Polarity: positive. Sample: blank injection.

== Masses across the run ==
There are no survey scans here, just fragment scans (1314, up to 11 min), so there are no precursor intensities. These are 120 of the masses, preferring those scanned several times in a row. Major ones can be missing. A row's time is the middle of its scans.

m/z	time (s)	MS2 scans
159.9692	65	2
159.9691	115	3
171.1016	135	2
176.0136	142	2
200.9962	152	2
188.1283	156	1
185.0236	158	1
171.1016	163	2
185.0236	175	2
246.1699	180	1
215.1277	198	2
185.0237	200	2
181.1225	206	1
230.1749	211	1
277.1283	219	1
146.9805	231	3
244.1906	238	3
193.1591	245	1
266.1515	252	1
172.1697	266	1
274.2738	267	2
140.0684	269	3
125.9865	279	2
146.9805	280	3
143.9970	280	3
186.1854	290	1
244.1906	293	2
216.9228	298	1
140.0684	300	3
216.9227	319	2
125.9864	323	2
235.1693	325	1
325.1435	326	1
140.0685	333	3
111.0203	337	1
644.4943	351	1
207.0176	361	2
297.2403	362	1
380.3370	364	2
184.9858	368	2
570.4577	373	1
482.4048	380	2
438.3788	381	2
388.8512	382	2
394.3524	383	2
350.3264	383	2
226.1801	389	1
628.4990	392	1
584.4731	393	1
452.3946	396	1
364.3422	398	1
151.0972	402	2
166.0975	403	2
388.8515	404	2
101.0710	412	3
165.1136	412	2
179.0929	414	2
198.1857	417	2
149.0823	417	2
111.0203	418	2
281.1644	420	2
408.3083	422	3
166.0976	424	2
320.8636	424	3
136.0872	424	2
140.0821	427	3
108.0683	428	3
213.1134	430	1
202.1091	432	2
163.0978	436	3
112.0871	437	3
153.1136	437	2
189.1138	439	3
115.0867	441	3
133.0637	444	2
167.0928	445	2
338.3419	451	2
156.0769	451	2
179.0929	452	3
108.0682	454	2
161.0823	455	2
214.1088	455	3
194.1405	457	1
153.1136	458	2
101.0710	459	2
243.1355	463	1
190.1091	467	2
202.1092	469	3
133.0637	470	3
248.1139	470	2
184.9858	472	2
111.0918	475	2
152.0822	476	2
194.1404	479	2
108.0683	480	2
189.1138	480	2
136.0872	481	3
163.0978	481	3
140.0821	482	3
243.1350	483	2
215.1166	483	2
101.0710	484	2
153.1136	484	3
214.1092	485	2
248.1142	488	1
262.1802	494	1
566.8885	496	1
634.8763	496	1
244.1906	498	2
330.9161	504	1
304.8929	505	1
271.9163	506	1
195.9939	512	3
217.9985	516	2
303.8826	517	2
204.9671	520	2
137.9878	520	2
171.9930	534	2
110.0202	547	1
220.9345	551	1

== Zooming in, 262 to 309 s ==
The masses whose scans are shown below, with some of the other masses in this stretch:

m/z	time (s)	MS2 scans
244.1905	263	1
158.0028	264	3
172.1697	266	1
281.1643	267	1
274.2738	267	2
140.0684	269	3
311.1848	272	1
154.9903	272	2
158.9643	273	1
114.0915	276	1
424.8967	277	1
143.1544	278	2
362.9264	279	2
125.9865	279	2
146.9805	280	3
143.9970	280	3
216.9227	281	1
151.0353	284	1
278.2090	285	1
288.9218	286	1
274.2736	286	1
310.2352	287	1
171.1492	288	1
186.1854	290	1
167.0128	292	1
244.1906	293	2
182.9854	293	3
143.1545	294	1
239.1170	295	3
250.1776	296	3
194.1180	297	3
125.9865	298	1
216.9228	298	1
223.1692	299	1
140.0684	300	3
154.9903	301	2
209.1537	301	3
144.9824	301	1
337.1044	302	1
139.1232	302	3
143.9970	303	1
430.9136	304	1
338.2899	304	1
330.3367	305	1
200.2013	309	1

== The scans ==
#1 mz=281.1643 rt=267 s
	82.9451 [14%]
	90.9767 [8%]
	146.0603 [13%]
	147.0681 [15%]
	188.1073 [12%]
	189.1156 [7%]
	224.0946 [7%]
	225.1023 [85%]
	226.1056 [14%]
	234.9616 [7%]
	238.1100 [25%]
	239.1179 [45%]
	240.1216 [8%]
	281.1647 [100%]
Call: Ion formula probably C18H21N2O+.
Peaks: 146.0603 = C9H8NO+; 147.0681 = C9H9NO+•; 188.1073 = C12H14NO+ (C6H7N lost); 225.1023 = C14H13N2O+ (C4H8 lost); 238.1100 = C15H14N2O+•; 239.1179 = C15H15N2O+ (C3H6 lost); 281.1647 = C18H21N2O+ precursor

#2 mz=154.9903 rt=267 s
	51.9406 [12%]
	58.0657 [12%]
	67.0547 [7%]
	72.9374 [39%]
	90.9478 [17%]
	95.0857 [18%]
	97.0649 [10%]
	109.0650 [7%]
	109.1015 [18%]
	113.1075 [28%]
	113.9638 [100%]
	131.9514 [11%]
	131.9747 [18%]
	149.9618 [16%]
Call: Probably not a sample metabolite as such: iron adduct ion, FeC4H7N2O+.

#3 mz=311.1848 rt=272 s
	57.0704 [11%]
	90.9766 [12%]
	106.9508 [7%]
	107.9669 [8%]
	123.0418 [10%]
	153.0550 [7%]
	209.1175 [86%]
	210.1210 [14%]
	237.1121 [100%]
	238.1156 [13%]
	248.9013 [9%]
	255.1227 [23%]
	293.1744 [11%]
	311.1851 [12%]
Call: Likely formula C17H26O5 ([M+H]+, ion C17H27O5+).
Peaks: 57.0704 = C4H9+; 153.0550 = C8H9O3+; 209.1175 = C12H17O3+; 237.1121 = C13H17O4+ (C4H10O lost); 255.1227 = C13H19O5+ (C4H8 lost); 293.1744 = C17H25O4+ (H2O lost); 311.1851 = C17H27O5+ precursor

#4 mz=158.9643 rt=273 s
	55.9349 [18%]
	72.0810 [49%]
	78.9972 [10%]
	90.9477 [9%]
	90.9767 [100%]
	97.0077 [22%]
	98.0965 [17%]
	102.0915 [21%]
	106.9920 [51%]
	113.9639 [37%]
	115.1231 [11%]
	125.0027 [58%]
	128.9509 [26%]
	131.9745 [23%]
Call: Neutral losses: HPO3 to 78.9972. No confident formula. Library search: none.

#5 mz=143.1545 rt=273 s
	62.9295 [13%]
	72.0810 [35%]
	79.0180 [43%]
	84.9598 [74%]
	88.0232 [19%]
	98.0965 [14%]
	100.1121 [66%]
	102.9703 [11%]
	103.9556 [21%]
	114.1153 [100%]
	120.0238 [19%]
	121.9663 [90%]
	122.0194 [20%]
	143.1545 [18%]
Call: Likely formula C8H18N2 ([M+H]+, ion C8H19N2+). Some main peaks are unassigned, so the spectrum may be mixed.

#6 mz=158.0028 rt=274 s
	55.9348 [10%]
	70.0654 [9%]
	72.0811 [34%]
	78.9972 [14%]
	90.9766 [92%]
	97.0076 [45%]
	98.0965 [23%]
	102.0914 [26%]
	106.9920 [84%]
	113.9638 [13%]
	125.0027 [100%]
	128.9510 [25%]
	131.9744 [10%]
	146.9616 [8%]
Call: No confident formula. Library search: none.

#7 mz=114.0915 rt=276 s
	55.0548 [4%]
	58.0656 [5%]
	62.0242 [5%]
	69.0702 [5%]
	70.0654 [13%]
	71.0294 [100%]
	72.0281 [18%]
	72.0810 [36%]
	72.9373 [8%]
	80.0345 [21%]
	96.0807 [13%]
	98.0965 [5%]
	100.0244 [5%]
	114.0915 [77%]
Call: Likely formula C6H11NO ([M+H]+, ion C6H12NO+). Some main peaks are unassigned, so the spectrum may be mixed.

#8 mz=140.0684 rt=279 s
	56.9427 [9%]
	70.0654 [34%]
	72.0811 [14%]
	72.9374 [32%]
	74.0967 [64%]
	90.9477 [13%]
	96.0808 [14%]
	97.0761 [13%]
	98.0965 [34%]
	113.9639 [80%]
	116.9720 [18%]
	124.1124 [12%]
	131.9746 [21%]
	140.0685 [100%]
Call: Small ions: 72.0811 C4H10N+, 70.0654 C4H8N+. No confident formula. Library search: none.

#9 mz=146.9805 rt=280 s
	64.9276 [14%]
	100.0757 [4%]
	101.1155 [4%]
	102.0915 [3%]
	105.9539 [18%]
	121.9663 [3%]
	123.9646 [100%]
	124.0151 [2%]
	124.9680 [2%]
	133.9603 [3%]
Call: Likely inorganic or metal-containing ion.

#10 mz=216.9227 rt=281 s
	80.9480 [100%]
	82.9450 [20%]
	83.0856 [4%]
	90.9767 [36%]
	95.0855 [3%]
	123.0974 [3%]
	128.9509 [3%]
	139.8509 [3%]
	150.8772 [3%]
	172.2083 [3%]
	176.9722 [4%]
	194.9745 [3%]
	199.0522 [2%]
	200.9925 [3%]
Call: Probably not a sample metabolite as such: salt cluster ion, C2O2ClF3Na3+.

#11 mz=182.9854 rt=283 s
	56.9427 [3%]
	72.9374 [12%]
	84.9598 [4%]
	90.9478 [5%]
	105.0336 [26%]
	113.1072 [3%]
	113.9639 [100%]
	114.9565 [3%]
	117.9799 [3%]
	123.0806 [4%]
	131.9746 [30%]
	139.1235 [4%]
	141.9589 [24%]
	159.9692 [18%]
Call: Likely inorganic or metal-containing ion.

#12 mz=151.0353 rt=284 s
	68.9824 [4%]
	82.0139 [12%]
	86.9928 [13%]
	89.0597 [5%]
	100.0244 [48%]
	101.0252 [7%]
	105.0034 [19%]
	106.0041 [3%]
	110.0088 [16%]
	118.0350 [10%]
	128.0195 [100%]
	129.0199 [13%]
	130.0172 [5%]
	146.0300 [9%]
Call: Probably not a sample metabolite as such: magnesium adduct ion, MgC5H7N2O2+.

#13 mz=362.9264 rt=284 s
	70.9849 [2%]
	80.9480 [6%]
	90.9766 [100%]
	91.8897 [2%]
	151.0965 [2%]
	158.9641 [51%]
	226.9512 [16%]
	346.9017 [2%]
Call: Likely salt cluster ion.

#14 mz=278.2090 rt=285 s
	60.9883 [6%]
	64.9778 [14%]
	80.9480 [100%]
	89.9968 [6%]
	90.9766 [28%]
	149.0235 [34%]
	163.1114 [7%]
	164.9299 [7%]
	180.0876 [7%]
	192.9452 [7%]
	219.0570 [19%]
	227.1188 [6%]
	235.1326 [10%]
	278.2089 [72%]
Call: The ion is C15H29NNaO2+. This ion alone may not settle the call. Some main peaks are unassigned, so the spectrum may be mixed.

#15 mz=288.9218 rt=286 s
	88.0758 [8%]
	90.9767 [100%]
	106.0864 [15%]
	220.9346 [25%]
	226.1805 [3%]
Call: Likely inorganic or metal-containing ion.

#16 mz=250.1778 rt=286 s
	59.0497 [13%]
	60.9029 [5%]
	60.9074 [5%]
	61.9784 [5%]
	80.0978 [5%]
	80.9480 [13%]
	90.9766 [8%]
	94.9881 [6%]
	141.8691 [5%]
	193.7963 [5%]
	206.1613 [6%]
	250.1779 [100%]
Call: The ion is C13H25NNaO2+. This ion alone may not settle the call.

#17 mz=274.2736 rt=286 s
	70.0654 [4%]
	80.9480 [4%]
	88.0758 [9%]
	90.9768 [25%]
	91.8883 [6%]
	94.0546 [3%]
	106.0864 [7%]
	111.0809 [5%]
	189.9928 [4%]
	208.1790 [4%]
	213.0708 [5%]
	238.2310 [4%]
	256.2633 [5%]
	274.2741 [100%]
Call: The ion is C16H36NO2+. A better scan would help confirm this.

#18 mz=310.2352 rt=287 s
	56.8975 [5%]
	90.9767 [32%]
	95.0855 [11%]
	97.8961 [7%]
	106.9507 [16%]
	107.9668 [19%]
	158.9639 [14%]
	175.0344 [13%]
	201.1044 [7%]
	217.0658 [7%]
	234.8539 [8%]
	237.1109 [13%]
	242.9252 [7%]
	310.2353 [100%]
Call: The ion is C16H33NNaO3+. This ion alone may not settle the call.

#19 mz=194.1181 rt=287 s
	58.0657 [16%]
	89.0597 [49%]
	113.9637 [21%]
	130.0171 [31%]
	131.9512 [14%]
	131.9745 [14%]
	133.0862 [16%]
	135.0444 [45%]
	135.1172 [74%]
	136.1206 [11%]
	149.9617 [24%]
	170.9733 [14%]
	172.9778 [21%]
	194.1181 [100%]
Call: Ion formula probably C11H16NO2+. The call may need more than this one scan.

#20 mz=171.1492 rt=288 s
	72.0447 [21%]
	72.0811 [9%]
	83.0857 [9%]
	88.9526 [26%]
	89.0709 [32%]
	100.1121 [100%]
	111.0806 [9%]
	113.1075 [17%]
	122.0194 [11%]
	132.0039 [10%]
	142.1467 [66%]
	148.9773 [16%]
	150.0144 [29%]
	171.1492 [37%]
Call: Likely formula C9H18N2O ([M+H]+, ion C9H19N2O+).
Peaks: 72.0447 = C3H6NO+ (C6H13N lost); 72.0811 = C4H10N+ (C5H9NO lost); 83.0857 = C6H11+ (C3H8N2O lost); 89.0709 = C3H9N2O+ (C6H10 lost); 100.1121 = C6H14N+ (C3H5NO lost); 111.0806 = C7H11O+ (C2H8N2 lost); 113.1075 = C6H13N2+ (C3H6O lost); 171.1492 = C9H19N2O+ precursor

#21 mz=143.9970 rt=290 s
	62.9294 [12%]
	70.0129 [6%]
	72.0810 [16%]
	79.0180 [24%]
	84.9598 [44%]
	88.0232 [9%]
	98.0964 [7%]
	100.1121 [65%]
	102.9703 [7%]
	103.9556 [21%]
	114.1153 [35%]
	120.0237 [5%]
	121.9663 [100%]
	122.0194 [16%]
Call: Small ions: 79.0180 C5H3O+. No confident formula. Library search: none.

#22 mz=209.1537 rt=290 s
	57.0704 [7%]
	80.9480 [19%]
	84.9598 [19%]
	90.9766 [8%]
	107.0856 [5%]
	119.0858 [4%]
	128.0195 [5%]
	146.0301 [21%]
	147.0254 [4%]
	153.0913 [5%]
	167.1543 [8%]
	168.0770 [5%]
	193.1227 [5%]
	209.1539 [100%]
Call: The ion is C13H21O2+. A better scan would help confirm this.

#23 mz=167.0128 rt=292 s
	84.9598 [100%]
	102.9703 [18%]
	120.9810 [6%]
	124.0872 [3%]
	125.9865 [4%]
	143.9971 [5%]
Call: Likely inorganic or metal-containing ion.

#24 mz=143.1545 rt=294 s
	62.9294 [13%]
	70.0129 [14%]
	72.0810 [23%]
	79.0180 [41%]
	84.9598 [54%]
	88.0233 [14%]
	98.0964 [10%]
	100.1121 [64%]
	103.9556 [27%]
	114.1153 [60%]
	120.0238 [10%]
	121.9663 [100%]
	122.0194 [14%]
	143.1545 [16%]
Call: Likely formula C8H18N2 ([M+H]+, ion C8H19N2+). Some main peaks are unassigned, so the spectrum may be mixed.

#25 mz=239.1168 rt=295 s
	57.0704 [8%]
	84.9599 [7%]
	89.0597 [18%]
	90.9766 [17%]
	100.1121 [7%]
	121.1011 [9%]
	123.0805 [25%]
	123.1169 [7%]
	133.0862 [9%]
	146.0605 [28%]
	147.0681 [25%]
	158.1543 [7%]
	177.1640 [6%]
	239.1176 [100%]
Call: Small ions: 158.1543 C9H20NO+, 133.0862 C6H13O3+, 123.1169 C9H15+, 123.0805 C8H11O+, 121.1011 C9H13+, 100.1121 C6H14N+, 89.0597 C4H9O2+, 57.0704 C4H9+. No confident formula. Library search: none.

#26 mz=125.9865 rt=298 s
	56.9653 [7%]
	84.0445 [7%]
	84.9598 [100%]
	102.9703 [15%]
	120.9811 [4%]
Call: Probably not a sample metabolite as such: calcium adduct ion, CaC3H4NO2+.

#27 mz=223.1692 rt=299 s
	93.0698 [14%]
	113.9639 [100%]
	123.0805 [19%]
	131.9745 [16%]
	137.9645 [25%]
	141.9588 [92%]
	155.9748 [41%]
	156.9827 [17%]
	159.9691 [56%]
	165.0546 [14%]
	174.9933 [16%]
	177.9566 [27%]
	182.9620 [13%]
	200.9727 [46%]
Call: Likely formula C14H22O2 ([M+H]+, ion C14H23O2+). Some main peaks are unassigned, so the spectrum may be mixed.

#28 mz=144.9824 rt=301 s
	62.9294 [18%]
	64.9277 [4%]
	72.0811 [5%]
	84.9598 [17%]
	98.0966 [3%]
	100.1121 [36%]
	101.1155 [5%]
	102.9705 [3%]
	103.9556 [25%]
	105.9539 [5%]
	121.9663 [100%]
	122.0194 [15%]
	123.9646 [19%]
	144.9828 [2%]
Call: Likely inorganic or metal-containing ion. A better scan would help confirm this.

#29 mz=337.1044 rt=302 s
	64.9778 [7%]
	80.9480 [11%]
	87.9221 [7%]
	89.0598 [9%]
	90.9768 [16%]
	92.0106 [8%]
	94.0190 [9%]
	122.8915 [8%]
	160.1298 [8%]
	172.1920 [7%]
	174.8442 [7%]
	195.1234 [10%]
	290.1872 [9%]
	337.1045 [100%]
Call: Ion formula probably C18H18NaO5+. This ion alone may not settle the call.

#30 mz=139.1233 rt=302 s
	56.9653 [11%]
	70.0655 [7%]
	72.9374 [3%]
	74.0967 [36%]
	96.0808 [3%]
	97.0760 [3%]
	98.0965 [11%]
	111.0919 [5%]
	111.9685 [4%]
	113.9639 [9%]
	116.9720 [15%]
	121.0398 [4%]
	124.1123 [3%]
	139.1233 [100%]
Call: Ion formula probably C8H15N2+. A better scan would help confirm this.
Peaks: 70.0655 = C4H8N+ (C4H7N lost); 74.0967 = C4H12N+ (C4H3N lost); 96.0808 = C6H10N+ (C2H5N lost); 97.0760 = C5H9N2+ (C3H6 lost); 98.0965 = C6H12N+ (C2H3N lost); 111.0919 = C6H11N2+ (C2H4 lost); 139.1233 = C8H15N2+ precursor

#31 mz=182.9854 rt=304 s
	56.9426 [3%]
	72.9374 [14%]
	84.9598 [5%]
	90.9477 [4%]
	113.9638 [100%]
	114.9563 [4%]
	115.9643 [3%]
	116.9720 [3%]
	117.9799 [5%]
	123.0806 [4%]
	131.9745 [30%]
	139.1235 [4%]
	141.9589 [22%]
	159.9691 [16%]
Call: Likely inorganic or metal-containing ion.

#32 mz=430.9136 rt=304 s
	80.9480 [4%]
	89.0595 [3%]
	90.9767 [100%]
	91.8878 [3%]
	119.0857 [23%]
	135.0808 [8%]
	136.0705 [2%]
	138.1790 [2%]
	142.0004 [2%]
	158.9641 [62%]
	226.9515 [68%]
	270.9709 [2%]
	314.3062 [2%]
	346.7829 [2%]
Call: Likely salt cluster ion.

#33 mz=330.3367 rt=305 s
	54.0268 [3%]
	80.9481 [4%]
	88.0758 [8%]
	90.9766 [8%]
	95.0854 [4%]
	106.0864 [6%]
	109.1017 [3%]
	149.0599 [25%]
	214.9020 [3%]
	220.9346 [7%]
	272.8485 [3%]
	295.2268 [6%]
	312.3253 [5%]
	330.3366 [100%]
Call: The ion is C20H44NO2+.

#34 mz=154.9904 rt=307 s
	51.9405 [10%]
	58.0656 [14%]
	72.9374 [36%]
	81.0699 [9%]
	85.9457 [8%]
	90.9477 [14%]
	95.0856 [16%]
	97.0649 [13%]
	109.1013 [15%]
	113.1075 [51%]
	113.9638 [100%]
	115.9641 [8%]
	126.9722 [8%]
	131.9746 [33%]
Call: Probably not a sample metabolite as such: iron adduct ion, FeC4H7N2O+.

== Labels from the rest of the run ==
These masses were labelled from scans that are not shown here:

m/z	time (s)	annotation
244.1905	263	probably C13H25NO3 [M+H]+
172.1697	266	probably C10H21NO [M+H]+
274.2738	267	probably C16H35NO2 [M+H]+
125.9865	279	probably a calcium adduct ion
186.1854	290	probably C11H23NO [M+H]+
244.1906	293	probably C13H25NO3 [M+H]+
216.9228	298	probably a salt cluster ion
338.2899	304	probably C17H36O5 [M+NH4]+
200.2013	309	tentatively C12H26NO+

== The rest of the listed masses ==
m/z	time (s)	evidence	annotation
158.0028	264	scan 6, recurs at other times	no label (perhaps background, or a peak's tail)
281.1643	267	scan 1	tentatively C18H21N2O+
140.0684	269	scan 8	no label
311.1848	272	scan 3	probably C17H26O5 [M+H]+
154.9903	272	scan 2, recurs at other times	probably an iron adduct ion (perhaps background, or a peak's tail)
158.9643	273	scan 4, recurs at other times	no label (perhaps background, or a peak's tail)
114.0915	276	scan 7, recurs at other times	probably C6H11NO [M+H]+ (the spectrum may be mixed) (perhaps background, or a peak's tail)
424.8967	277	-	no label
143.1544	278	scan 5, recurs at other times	probably C8H18N2 [M+H]+ (the spectrum may be mixed) (perhaps background, or a peak's tail)
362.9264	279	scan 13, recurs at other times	probably a salt cluster ion (perhaps background, or a peak's tail)
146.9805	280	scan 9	probably an inorganic or metal-containing ion
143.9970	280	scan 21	no label
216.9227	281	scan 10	probably a salt cluster ion
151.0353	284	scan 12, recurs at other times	probably a magnesium adduct ion (perhaps background, or a peak's tail)
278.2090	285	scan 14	probably C15H29NNaO2+ (the spectrum may be mixed)
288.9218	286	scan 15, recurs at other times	probably an inorganic or metal-containing ion (perhaps background, or a peak's tail)
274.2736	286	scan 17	probably C16H36NO2+
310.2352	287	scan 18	probably C16H33NNaO3+
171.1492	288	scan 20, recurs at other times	probably C9H18N2O [M+H]+ (perhaps background, or a peak's tail)
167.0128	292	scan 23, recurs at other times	probably an inorganic or metal-containing ion (perhaps background, or a peak's tail)
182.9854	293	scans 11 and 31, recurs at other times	probably an inorganic or metal-containing ion (perhaps background, or a peak's tail)
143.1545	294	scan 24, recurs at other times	probably C8H18N2 [M+H]+ (the spectrum may be mixed) (perhaps background, or a peak's tail)
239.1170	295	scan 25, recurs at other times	no label (perhaps background, or a peak's tail)
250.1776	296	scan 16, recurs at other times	probably C13H25NNaO2+ (perhaps background, or a peak's tail)
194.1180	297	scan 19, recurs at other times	tentatively C11H16NO2+ (perhaps background, or a peak's tail)
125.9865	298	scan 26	probably a calcium adduct ion
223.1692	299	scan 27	probably C14H22O2 [M+H]+ (the spectrum may be mixed)
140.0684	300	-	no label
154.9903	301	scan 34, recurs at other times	probably an iron adduct ion (perhaps background, or a peak's tail)
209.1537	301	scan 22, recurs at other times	probably C13H21O2+ (perhaps background, or a peak's tail)
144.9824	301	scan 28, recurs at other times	probably an inorganic or metal-containing ion (perhaps background, or a peak's tail)
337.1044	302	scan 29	tentatively C18H18NaO5+
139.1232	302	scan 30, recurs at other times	tentatively C8H15N2+ (perhaps background, or a peak's tail)
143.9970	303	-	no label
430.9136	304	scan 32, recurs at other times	probably a salt cluster ion (perhaps background, or a peak's tail)
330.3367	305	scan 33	probably C20H44NO2+